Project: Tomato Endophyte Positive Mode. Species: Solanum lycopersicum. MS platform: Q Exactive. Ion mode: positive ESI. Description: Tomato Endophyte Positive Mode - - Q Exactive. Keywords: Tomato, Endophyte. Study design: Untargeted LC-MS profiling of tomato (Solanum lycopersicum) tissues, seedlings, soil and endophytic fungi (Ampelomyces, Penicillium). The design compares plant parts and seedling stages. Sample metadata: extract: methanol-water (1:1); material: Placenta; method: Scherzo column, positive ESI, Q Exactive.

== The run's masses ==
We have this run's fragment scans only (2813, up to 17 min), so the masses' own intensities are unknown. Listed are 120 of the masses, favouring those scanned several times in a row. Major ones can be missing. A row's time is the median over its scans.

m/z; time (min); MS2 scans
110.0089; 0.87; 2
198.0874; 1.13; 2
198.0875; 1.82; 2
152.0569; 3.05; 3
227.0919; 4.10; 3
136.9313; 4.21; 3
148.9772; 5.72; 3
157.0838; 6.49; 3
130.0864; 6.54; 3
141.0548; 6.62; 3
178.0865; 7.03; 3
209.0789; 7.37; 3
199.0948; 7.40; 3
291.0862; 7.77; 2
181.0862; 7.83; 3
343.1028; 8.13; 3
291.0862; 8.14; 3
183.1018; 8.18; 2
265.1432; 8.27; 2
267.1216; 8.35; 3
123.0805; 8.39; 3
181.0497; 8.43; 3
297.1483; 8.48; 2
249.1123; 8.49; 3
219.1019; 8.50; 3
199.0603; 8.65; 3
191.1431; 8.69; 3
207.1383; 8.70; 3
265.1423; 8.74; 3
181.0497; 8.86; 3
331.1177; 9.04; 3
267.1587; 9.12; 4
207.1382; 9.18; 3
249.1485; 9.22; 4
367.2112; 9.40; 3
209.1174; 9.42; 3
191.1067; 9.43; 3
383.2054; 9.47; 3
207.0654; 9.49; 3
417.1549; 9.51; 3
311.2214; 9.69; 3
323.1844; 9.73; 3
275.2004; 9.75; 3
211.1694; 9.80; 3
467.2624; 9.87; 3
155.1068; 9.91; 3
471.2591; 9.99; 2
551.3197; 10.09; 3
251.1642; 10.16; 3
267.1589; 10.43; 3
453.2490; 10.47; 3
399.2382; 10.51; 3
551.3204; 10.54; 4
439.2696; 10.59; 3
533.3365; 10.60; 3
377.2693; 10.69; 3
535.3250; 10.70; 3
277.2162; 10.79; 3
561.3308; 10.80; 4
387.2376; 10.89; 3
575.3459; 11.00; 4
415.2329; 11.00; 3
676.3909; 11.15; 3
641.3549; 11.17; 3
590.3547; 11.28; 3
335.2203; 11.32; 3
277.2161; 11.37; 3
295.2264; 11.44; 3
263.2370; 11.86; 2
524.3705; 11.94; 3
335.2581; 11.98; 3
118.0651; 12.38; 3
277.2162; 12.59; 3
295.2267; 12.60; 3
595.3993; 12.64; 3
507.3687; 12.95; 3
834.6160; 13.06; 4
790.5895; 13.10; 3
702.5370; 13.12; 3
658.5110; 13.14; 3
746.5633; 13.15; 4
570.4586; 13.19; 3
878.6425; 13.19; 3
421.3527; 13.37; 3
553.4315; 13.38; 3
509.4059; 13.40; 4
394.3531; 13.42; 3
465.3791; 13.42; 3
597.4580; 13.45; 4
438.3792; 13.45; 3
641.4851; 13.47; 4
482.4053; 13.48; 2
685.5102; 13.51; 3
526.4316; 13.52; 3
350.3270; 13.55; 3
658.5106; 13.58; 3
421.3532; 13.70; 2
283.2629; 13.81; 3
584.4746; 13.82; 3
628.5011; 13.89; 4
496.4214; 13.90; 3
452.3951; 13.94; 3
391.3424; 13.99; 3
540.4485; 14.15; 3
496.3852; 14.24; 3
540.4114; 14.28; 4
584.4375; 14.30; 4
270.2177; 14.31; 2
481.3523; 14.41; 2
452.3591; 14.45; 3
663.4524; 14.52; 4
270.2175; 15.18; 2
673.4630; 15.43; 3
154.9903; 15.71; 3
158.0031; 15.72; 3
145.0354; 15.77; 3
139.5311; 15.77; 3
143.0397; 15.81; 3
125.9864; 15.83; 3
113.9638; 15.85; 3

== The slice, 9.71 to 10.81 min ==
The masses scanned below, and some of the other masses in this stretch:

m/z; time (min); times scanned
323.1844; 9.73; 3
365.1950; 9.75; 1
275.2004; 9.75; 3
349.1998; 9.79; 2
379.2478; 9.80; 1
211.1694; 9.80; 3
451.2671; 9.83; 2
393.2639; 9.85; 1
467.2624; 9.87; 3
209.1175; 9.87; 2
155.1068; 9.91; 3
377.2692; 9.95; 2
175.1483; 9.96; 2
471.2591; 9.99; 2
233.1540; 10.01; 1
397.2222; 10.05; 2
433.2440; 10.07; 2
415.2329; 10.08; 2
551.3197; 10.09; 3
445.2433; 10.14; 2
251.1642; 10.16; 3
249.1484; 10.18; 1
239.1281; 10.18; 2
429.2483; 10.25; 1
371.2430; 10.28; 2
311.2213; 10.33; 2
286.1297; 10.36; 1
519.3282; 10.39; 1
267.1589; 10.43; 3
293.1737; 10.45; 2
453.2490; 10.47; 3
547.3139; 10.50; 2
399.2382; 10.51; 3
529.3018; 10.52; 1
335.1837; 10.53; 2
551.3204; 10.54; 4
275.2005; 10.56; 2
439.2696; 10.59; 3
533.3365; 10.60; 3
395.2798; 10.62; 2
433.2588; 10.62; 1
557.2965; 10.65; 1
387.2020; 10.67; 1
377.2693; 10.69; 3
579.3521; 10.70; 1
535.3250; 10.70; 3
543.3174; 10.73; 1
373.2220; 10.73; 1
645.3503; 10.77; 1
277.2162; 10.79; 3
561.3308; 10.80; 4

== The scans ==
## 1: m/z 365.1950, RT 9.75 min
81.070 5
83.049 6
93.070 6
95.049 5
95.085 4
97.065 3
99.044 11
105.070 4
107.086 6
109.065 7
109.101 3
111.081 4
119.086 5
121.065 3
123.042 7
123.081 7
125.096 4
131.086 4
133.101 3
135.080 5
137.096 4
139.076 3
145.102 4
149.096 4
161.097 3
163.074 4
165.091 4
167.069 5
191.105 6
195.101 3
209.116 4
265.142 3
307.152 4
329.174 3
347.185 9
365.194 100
Best ion formula, uncertain: C18H30NaO6+. This scan alone may not settle the call.
Peak formulas, by exact mass:
  81.070 = C6H9+
  83.049 = C5H7O+
  93.070 = C7H9+
  95.049 = C6H7O+
  95.085 = C7H11+
  97.065 = C6H9O+
  99.044 = C5H7O2+
  105.070 = C8H9+
  107.086 = C8H11+
  109.065 = C7H9O+
  109.101 = C8H13+
  111.081 = C7H11O+
  119.086 = C9H11+
  121.065 = C8H9O+
  123.042 = C5H8NaO2+
  123.081 = C8H11O+
  125.096 = C8H13O+
  131.086 = C10H11+
  133.101 = C10H13+
  135.080 = C9H11O+
  137.096 = C9H13O+
  139.076 = C8H11O2+
  145.102 = C11H13+
  149.096 = C10H13O+
  161.097 = C11H13O+
  165.091 = C10H13O2+
  167.069 = C7H12NaO3+
  191.105 = C10H16NaO2+
  195.101 = C11H15O3+
  209.116 = C10H18NaO3+
  265.142 = C13H22NaO4+
  307.152 = C15H24NaO5+ (loss of C3H6O)
  347.185 = C18H28NaO5+ (loss of H2O)
  365.194 = C18H30NaO6+ (precursor)

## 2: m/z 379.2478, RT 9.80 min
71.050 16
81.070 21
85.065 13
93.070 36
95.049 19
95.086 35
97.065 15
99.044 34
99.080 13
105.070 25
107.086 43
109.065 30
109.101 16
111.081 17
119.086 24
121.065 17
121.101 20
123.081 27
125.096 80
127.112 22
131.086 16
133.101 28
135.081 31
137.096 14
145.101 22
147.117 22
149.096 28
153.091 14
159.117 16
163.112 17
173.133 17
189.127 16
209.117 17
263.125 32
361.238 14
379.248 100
Likely formula C22H34O5 ([M+H]+, ion C22H35O5+).
Peak formulas, by exact mass:
  71.050 = C4H7O+
  81.070 = C6H9+
  85.065 = C5H9O+
  93.070 = C7H9+
  95.049 = C6H7O+
  95.086 = C7H11+
  97.065 = C6H9O+
  99.044 = C5H7O2+
  99.080 = C6H11O+
  105.070 = C8H9+
  107.086 = C8H11+
  109.065 = C7H9O+
  109.101 = C8H13+
  111.081 = C7H11O+
  119.086 = C9H11+
  121.065 = C8H9O+
  121.101 = C9H13+
  123.081 = C8H11O+
  125.096 = C8H13O+
  127.112 = C8H15O+
  131.086 = C10H11+
  133.101 = C10H13+
  135.081 = C9H11O+
  137.096 = C9H13O+
  145.101 = C11H13+
  147.117 = C11H15+
  149.096 = C10H13O+
  153.091 = C9H13O2+
  159.117 = C12H15+
  163.112 = C11H15O+
  173.133 = C13H17+
  189.127 = C13H17O+
  209.117 = C12H17O3+
  361.238 = C22H33O4+ (loss of H2O)
  379.248 = C22H35O5+ (precursor)

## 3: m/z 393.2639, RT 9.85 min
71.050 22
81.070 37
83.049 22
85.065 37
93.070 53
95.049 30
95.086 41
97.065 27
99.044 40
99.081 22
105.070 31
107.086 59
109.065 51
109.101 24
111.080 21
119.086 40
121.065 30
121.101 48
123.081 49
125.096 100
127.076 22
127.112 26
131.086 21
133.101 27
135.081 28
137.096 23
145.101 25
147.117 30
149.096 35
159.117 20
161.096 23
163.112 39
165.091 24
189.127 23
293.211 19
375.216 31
Best ion formula, uncertain: C23H37O5+. Another ion of the same compound would help confirm this.
Peak formulas, by exact mass:
  71.050 = C4H7O+
  81.070 = C6H9+
  83.049 = C5H7O+
  85.065 = C5H9O+
  93.070 = C7H9+
  95.049 = C6H7O+
  95.086 = C7H11+
  97.065 = C6H9O+
  99.044 = C5H7O2+
  99.081 = C6H11O+
  105.070 = C8H9+
  107.086 = C8H11+
  109.065 = C7H9O+
  109.101 = C8H13+
  111.080 = C7H11O+
  119.086 = C9H11+
  121.065 = C8H9O+
  121.101 = C9H13+
  123.081 = C8H11O+
  125.096 = C8H13O+
  127.076 = C7H11O2+
  127.112 = C8H15O+
  131.086 = C10H11+
  133.101 = C10H13+
  135.081 = C9H11O+
  137.096 = C9H13O+
  145.101 = C11H13+
  147.117 = C11H15+
  149.096 = C10H13O+
  159.117 = C12H15+
  161.096 = C11H13O+
  163.112 = C11H15O+
  165.091 = C10H13O2+
  189.127 = C13H17O+
  293.211 = C18H29O3+

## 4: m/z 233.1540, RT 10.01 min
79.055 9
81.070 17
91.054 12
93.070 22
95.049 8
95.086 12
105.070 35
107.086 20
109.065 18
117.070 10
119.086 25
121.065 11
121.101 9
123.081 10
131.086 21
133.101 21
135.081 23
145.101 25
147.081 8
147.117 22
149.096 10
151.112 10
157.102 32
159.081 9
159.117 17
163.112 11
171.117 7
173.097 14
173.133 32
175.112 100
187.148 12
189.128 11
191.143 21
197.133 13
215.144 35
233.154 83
Composition C15H21O2+; not identified further.
Peak formulas, by exact mass:
  79.055 = C6H7+
  81.070 = C6H9+
  91.054 = C7H7+
  93.070 = C7H9+
  95.049 = C6H7O+
  95.086 = C7H11+
  105.070 = C8H9+
  107.086 = C8H11+
  109.065 = C7H9O+
  117.070 = C9H9+
  119.086 = C9H11+
  121.065 = C8H9O+
  121.101 = C9H13+
  123.081 = C8H11O+
  131.086 = C10H11+
  133.101 = C10H13+
  135.081 = C9H11O+ (loss of C6H10O)
  145.101 = C11H13+ (loss of C4H8O2)
  147.081 = C10H11O+ (loss of C5H10O)
  147.117 = C11H15+ (loss of C4H6O2)
  149.096 = C10H13O+ (loss of C5H8O)
  151.112 = C10H15O+ (loss of C5H6O)
  157.102 = C12H13+ (loss of C3H8O2)
  159.081 = C11H11O+ (loss of C4H10O)
  159.117 = C12H15+ (loss of C3H6O2)
  163.112 = C11H15O+ (loss of C4H6O)
  171.117 = C13H15+ (loss of C2H6O2)
  173.097 = C12H13O+ (loss of C3H8O)
  173.133 = C13H17+ (loss of C2H4O2)
  175.112 = C12H15O+ (loss of C3H6O)
  187.148 = C14H19+ (loss of CH2O2)
  189.128 = C13H17O+ (loss of C2H4O)
  191.143 = C13H19O+ (loss of C2H2O)
  197.133 = C15H17+ (loss of 2 H2O)
  215.144 = C15H19O+ (loss of H2O)
  233.154 = C15H21O2+ (precursor)

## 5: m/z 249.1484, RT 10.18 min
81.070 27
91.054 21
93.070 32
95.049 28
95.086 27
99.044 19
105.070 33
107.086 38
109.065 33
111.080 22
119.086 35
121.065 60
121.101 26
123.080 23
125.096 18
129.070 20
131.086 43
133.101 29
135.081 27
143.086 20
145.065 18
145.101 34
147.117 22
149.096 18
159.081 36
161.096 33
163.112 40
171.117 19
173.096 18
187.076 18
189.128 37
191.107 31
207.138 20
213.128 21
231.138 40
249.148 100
Composition C15H21O3+; not identified further.
Peak formulas, by exact mass:
  81.070 = C6H9+
  91.054 = C7H7+
  93.070 = C7H9+
  95.049 = C6H7O+
  95.086 = C7H11+
  99.044 = C5H7O2+
  105.070 = C8H9+
  107.086 = C8H11+
  109.065 = C7H9O+
  111.080 = C7H11O+
  119.086 = C9H11+
  121.065 = C8H9O+
  121.101 = C9H13+
  123.080 = C8H11O+
  125.096 = C8H13O+
  129.070 = C10H9+
  131.086 = C10H11+
  133.101 = C10H13+
  135.081 = C9H11O+
  143.086 = C11H11+
  145.065 = C10H9O+
  145.101 = C11H13+
  147.117 = C11H15+
  149.096 = C10H13O+
  159.081 = C11H11O+ (loss of C4H10O2)
  161.096 = C11H13O+ (loss of C4H8O2)
  163.112 = C11H15O+ (loss of C4H6O2)
  171.117 = C13H15+ (loss of C2H6O3)
  173.096 = C12H13O+ (loss of C3H8O2)
  187.076 = C12H11O2+
  189.128 = C13H17O+ (loss of C2H4O2)
  191.107 = C12H15O2+ (loss of C3H6O)
  207.138 = C13H19O2+ (loss of C2H2O)
  213.128 = C15H17O+ (loss of 2 H2O)
  231.138 = C15H19O2+ (loss of H2O)
  249.148 = C15H21O3+ (precursor)

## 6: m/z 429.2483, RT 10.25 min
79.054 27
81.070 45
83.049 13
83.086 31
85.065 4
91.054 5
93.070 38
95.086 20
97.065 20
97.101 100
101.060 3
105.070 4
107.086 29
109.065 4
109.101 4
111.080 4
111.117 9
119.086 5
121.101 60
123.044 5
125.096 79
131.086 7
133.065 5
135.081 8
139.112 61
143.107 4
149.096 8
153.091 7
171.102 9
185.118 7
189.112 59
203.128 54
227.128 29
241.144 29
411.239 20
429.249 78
Composition C22H37O8+; not identified further.
Peak formulas, by exact mass:
  79.054 = C6H7+
  81.070 = C6H9+
  83.049 = C5H7O+
  83.086 = C6H11+
  91.054 = C7H7+
  93.070 = C7H9+
  95.086 = C7H11+
  97.065 = C6H9O+
  97.101 = C7H13+
  107.086 = C8H11+
  111.080 = C7H11O+
  111.117 = C8H15+
  119.086 = C9H11+
  121.101 = C9H13+
  123.044 = C7H7O2+
  125.096 = C8H13O+
  131.086 = C10H11+
  133.065 = C9H9O+
  135.081 = C9H11O+
  139.112 = C9H15O+
  149.096 = C10H13O+
  153.091 = C9H13O2+
  171.102 = C9H15O3+
  185.118 = C10H17O3+
  189.112 = C9H17O4+
  203.128 = C10H19O4+
  227.128 = C12H19O4+
  241.144 = C13H21O4+
  411.239 = C22H35O7+ (loss of H2O)
  429.249 = C22H37O8+ (precursor)

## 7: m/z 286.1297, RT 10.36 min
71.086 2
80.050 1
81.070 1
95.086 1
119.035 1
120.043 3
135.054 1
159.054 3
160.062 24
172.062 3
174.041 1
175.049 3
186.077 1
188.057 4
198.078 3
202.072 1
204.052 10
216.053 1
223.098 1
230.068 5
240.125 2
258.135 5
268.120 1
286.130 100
Best formula C14H15N5O2 as [M+H]+; not identified further.
Peak formulas, by exact mass:
  71.086 = C5H11+
  120.043 = C5H4N4+•
  159.054 = C7H5N5+•
  160.062 = C7H6N5+
  172.062 = C8H6N5+
  175.049 = C7H5N5O+•
  186.077 = C9H8N5+
  188.057 = C8H6N5O+ (loss of C6H10O)
  198.078 = C10H8N5+ (loss of C4H8O2)
  202.072 = C9H8N5O+ (loss of C5H8O)
  204.052 = C8H6N5O2+ (loss of C6H10)
  230.068 = C10H8N5O2+ (loss of C4H8)
  240.125 = C13H14N5+ (loss of CH2O2)
  258.135 = C13H16N5O+ (loss of CO)
  286.130 = C14H16N5O2+ (precursor)

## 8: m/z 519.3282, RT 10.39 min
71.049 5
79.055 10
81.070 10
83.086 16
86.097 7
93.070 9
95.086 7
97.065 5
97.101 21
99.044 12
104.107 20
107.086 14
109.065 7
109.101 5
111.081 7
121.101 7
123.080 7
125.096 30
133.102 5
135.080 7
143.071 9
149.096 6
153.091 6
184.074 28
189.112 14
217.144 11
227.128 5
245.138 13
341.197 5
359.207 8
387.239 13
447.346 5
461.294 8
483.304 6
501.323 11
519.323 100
By mass alone: 149.096 C10H13O+, 143.071 C7H11O3+, 135.080 C9H11O+, 133.102 C10H13+, 125.096 C8H13O+, 123.080 C8H11O+, 121.101 C9H13+, 111.081 C7H11O+, 109.101 C8H13+, 109.065 C7H9O+, 107.086 C8H11+, 104.107 C5H14NO+, 99.044 C5H7O2+, 97.101 C7H13+, 97.065 C6H9O+, 95.086 C7H11+, 93.070 C7H9+, 86.097 C5H12N+, 83.086 C6H11+, 81.070 C6H9+, 79.055 C6H7+, 71.049 C4H7O+. Possible markers: 104.107 (choline).

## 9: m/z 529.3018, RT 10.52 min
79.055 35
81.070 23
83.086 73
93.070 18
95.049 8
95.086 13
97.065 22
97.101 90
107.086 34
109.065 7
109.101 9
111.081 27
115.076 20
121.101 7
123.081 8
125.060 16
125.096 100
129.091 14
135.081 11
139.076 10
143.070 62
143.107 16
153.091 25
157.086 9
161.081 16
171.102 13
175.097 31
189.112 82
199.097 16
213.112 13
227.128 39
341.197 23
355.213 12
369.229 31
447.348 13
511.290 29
Best ion formula, uncertain: C27H45O10+. Another ion of the same compound would help confirm this.
Peak formulas, by exact mass:
  79.055 = C6H7+
  81.070 = C6H9+
  83.086 = C6H11+
  93.070 = C7H9+
  95.049 = C6H7O+
  95.086 = C7H11+
  97.065 = C6H9O+
  97.101 = C7H13+
  107.086 = C8H11+
  109.065 = C7H9O+
  109.101 = C8H13+
  111.081 = C7H11O+
  115.076 = C6H11O2+
  121.101 = C9H13+
  123.081 = C8H11O+
  125.060 = C7H9O2+
  125.096 = C8H13O+
  129.091 = C7H13O2+
  135.081 = C9H11O+
  139.076 = C8H11O2+
  143.070 = C7H11O3+
  143.107 = C8H15O2+
  153.091 = C9H13O2+
  157.086 = C8H13O3+
  161.081 = C7H13O4+
  171.102 = C9H15O3+
  175.097 = C8H15O4+
  189.112 = C9H17O4+
  199.097 = C10H15O4+
  213.112 = C11H17O4+
  227.128 = C12H19O4+
  341.197 = C18H29O6+
  355.213 = C19H31O6+
  369.229 = C20H33O6+
  511.290 = C27H43O9+ (loss of H2O)

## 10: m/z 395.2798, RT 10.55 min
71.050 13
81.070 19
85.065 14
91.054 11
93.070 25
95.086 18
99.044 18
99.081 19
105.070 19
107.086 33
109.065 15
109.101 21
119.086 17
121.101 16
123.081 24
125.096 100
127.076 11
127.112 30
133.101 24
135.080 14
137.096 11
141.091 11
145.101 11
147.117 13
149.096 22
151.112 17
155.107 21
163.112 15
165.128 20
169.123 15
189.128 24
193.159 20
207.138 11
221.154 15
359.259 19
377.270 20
Composition C23H39O5+; not identified further.
Peak formulas, by exact mass:
  71.050 = C4H7O+
  81.070 = C6H9+
  85.065 = C5H9O+
  91.054 = C7H7+
  93.070 = C7H9+
  95.086 = C7H11+
  99.044 = C5H7O2+
  99.081 = C6H11O+
  105.070 = C8H9+
  107.086 = C8H11+
  109.065 = C7H9O+
  109.101 = C8H13+
  119.086 = C9H11+
  121.101 = C9H13+
  123.081 = C8H11O+
  125.096 = C8H13O+
  127.076 = C7H11O2+
  127.112 = C8H15O+
  133.101 = C10H13+
  135.080 = C9H11O+
  137.096 = C9H13O+
  141.091 = C8H13O2+
  145.101 = C11H13+
  147.117 = C11H15+
  149.096 = C10H13O+
  151.112 = C10H15O+
  155.107 = C9H15O2+
  163.112 = C11H15O+
  165.128 = C11H17O+
  169.123 = C10H17O2+
  189.128 = C13H17O+
  193.159 = C13H21O+
  207.138 = C13H19O2+
  221.154 = C14H21O2+
  359.259 = C23H35O3+ (loss of 2 H2O)
  377.270 = C23H37O4+ (loss of H2O)

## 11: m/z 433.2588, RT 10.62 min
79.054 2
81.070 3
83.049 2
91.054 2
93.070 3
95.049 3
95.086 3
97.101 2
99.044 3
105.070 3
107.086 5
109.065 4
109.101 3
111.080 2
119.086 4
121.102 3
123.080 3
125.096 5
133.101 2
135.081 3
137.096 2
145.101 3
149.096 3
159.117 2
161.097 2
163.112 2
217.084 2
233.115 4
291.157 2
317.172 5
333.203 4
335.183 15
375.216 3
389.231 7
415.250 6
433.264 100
Mass differences fit H2O to 415.250. By mass alone: 163.112 C11H15O+, 159.117 C12H15+, 149.096 C10H13O+, 145.101 C11H13+, 137.096 C9H13O+, 135.081 C9H11O+, 133.101 C10H13+, 125.096 C8H13O+, 123.080 C8H11O+, 121.102 C9H13+, 119.086 C9H11+, 111.080 C7H11O+, 109.101 C8H13+, 109.065 C7H9O+, 107.086 C8H11+, 105.070 C8H9+, 99.044 C5H7O2+, 97.101 C7H13+, 95.086 C7H11+, 95.049 C6H7O+, 93.070 C7H9+, 91.054 C7H7+, 83.049 C5H7O+, 81.070 C6H9+, 79.054 C6H7+.

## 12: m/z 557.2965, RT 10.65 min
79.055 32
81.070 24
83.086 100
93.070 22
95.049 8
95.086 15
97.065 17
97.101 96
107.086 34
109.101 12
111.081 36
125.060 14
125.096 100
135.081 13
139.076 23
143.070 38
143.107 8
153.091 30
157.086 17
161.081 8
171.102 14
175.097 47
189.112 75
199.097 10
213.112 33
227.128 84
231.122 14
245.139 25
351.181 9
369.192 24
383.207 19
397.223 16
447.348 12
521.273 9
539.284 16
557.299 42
Composition C28H45O11+; not identified further.
Peak formulas, by exact mass:
  79.055 = C6H7+
  81.070 = C6H9+
  83.086 = C6H11+
  93.070 = C7H9+
  95.049 = C6H7O+
  95.086 = C7H11+
  97.065 = C6H9O+
  97.101 = C7H13+
  107.086 = C8H11+
  109.101 = C8H13+
  111.081 = C7H11O+
  125.060 = C7H9O2+
  125.096 = C8H13O+
  135.081 = C9H11O+
  139.076 = C8H11O2+
  143.070 = C7H11O3+
  143.107 = C8H15O2+
  153.091 = C9H13O2+
  157.086 = C8H13O3+
  161.081 = C7H13O4+
  171.102 = C9H15O3+
  175.097 = C8H15O4+
  189.112 = C9H17O4+
  199.097 = C10H15O4+
  213.112 = C11H17O4+
  227.128 = C12H19O4+
  231.122 = C11H19O5+
  245.139 = C12H21O5+
  351.181 = C19H27O6+
  369.192 = C19H29O7+
  383.207 = C20H31O7+
  397.223 = C21H33O7+
  539.284 = C28H43O10+ (loss of H2O)
  557.299 = C28H45O11+ (precursor)

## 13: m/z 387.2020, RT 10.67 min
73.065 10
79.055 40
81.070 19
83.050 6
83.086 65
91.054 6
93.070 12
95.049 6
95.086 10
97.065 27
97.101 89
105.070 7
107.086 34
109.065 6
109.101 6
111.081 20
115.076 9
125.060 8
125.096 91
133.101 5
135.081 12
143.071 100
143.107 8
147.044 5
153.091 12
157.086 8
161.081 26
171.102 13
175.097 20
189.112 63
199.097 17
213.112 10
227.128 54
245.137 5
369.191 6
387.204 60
Composition C19H31O8+; not identified further.
Peak formulas, by exact mass:
  73.065 = C4H9O+
  79.055 = C6H7+
  81.070 = C6H9+
  83.050 = C5H7O+
  83.086 = C6H11+
  91.054 = C7H7+
  93.070 = C7H9+
  95.049 = C6H7O+
  95.086 = C7H11+
  97.065 = C6H9O+
  97.101 = C7H13+
  105.070 = C8H9+
  107.086 = C8H11+
  109.065 = C7H9O+
  109.101 = C8H13+
  111.081 = C7H11O+
  115.076 = C6H11O2+
  125.060 = C7H9O2+
  125.096 = C8H13O+
  133.101 = C10H13+
  135.081 = C9H11O+
  143.071 = C7H11O3+
  143.107 = C8H15O2+
  147.044 = C9H7O2+
  153.091 = C9H13O2+
  157.086 = C8H13O3+
  161.081 = C7H13O4+
  171.102 = C9H15O3+
  175.097 = C8H15O4+
  189.112 = C9H17O4+
  199.097 = C10H15O4+
  213.112 = C11H17O4+
  227.128 = C12H19O4+
  369.191 = C19H29O7+ (loss of H2O)
  387.204 = C19H31O8+ (precursor)

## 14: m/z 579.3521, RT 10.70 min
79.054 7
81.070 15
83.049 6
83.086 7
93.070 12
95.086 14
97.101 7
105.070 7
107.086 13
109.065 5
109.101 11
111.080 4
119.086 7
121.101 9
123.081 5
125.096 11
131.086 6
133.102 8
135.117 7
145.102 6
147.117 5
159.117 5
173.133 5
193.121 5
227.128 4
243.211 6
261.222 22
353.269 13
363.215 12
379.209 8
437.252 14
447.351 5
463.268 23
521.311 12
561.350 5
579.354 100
Best ion formula, uncertain: C32H51O9+. This scan alone may not settle the call.
Peak formulas, by exact mass:
  79.054 = C6H7+
  81.070 = C6H9+
  83.049 = C5H7O+
  83.086 = C6H11+
  93.070 = C7H9+
  95.086 = C7H11+
  97.101 = C7H13+
  105.070 = C8H9+
  107.086 = C8H11+
  109.065 = C7H9O+
  109.101 = C8H13+
  111.080 = C7H11O+
  119.086 = C9H11+
  121.101 = C9H13+
  123.081 = C8H11O+
  125.096 = C8H13O+
  131.086 = C10H11+
  133.102 = C10H13+
  135.117 = C10H15+
  145.102 = C11H13+
  147.117 = C11H15+
  159.117 = C12H15+
  173.133 = C13H17+
  227.128 = C12H19O4+
  243.211 = C18H27+
  261.222 = C18H29O+
  353.269 = C21H37O4+
  463.268 = C26H39O7+
  521.311 = C29H45O8+ (loss of C3H6O)
  579.354 = C32H51O9+ (precursor)

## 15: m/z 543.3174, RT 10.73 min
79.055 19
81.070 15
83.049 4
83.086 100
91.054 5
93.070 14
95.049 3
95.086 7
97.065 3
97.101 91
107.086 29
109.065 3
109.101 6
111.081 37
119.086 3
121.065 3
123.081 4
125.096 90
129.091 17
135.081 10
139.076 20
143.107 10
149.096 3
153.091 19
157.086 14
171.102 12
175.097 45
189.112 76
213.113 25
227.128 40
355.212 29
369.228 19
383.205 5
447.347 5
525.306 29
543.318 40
Best ion formula, uncertain: C28H47O10+.
Peak formulas, by exact mass:
  79.055 = C6H7+
  81.070 = C6H9+
  83.049 = C5H7O+
  83.086 = C6H11+
  91.054 = C7H7+
  93.070 = C7H9+
  95.086 = C7H11+
  97.101 = C7H13+
  107.086 = C8H11+
  109.101 = C8H13+
  111.081 = C7H11O+
  125.096 = C8H13O+
  129.091 = C7H13O2+
  135.081 = C9H11O+
  139.076 = C8H11O2+
  143.107 = C8H15O2+
  153.091 = C9H13O2+
  157.086 = C8H13O3+
  171.102 = C9H15O3+
  175.097 = C8H15O4+
  189.112 = C9H17O4+
  213.113 = C11H17O4+
  227.128 = C12H19O4+
  355.212 = C19H31O6+
  369.228 = C20H33O6+
  525.306 = C28H45O9+ (loss of H2O)
  543.318 = C28H47O10+ (precursor)

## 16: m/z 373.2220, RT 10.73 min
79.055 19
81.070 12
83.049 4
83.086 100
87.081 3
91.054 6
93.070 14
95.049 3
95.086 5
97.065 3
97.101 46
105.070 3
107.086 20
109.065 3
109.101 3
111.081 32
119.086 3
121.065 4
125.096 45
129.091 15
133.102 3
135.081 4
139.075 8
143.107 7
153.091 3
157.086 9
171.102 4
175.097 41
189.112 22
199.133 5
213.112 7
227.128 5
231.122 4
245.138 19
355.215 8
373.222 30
Best ion formula, uncertain: C19H33O7+.
Peak formulas, by exact mass:
  79.055 = C6H7+
  81.070 = C6H9+
  83.086 = C6H11+
  91.054 = C7H7+
  93.070 = C7H9+
  95.086 = C7H11+
  97.101 = C7H13+
  107.086 = C8H11+
  111.081 = C7H11O+
  125.096 = C8H13O+
  129.091 = C7H13O2+
  135.081 = C9H11O+
  139.075 = C8H11O2+
  143.107 = C8H15O2+
  157.086 = C8H13O3+
  175.097 = C8H15O4+
  189.112 = C9H17O4+
  199.133 = C11H19O3+
  213.112 = C11H17O4+
  227.128 = C12H19O4+
  245.138 = C12H21O5+
  373.222 = C19H33O7+ (precursor)

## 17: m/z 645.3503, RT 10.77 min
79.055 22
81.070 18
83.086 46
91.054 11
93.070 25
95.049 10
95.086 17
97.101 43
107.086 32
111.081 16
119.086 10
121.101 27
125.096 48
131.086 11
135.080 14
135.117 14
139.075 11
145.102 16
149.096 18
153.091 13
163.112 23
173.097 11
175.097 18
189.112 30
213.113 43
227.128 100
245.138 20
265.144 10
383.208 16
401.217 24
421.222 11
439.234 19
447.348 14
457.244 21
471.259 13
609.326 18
By mass alone: 163.112 C11H15O+, 149.096 C10H13O+, 145.102 C11H13+, 135.117 C10H15+, 135.080 C9H11O+, 131.086 C10H11+, 125.096 C8H13O+, 121.101 C9H13+, 119.086 C9H11+, 111.081 C7H11O+, 107.086 C8H11+, 97.101 C7H13+, 95.086 C7H11+, 95.049 C6H7O+, 93.070 C7H9+, 91.054 C7H7+, 83.086 C6H11+, 81.070 C6H9+, 79.055 C6H7+. Tentative formulas, best first: C32H53O13+, score 0.36; C33H49N4O9+, score 0.14.

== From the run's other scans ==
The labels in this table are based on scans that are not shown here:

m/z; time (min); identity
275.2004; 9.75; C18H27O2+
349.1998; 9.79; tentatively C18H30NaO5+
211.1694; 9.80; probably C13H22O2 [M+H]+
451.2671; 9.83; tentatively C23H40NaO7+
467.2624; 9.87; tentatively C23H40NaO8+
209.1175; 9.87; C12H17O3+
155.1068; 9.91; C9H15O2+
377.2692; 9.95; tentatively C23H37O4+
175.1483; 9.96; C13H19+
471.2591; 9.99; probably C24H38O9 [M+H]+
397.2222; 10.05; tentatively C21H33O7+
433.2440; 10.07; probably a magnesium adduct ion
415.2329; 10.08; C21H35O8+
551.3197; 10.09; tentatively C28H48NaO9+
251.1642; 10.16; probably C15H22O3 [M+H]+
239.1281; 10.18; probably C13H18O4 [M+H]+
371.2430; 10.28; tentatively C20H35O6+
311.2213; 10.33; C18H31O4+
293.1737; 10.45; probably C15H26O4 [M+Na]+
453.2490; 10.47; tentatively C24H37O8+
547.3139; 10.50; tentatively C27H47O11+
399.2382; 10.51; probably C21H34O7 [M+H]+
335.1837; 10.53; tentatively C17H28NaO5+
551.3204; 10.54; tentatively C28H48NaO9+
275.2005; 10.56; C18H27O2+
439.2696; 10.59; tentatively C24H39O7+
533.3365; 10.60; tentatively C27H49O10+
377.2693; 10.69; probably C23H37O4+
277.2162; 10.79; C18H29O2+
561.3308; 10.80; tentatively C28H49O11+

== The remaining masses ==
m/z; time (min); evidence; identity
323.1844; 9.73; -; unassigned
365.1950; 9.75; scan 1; tentatively C18H30NaO6+
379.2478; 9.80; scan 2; probably C22H34O5 [M+H]+
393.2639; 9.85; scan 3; tentatively C23H37O5+
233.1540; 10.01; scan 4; C15H21O2+
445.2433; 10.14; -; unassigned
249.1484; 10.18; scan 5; C15H21O3+
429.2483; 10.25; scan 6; C22H37O8+
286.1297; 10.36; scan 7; probably C14H15N5O2 [M+H]+
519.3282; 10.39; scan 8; unassigned
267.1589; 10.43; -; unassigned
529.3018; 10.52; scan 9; tentatively C27H45O10+
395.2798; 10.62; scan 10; C23H39O5+
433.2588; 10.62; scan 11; unassigned
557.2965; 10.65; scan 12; C28H45O11+
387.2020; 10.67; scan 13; C19H31O8+
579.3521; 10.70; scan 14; tentatively C32H51O9+
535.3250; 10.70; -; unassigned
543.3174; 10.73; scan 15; tentatively C28H47O10+
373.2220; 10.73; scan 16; tentatively C19H33O7+
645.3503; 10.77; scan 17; unassigned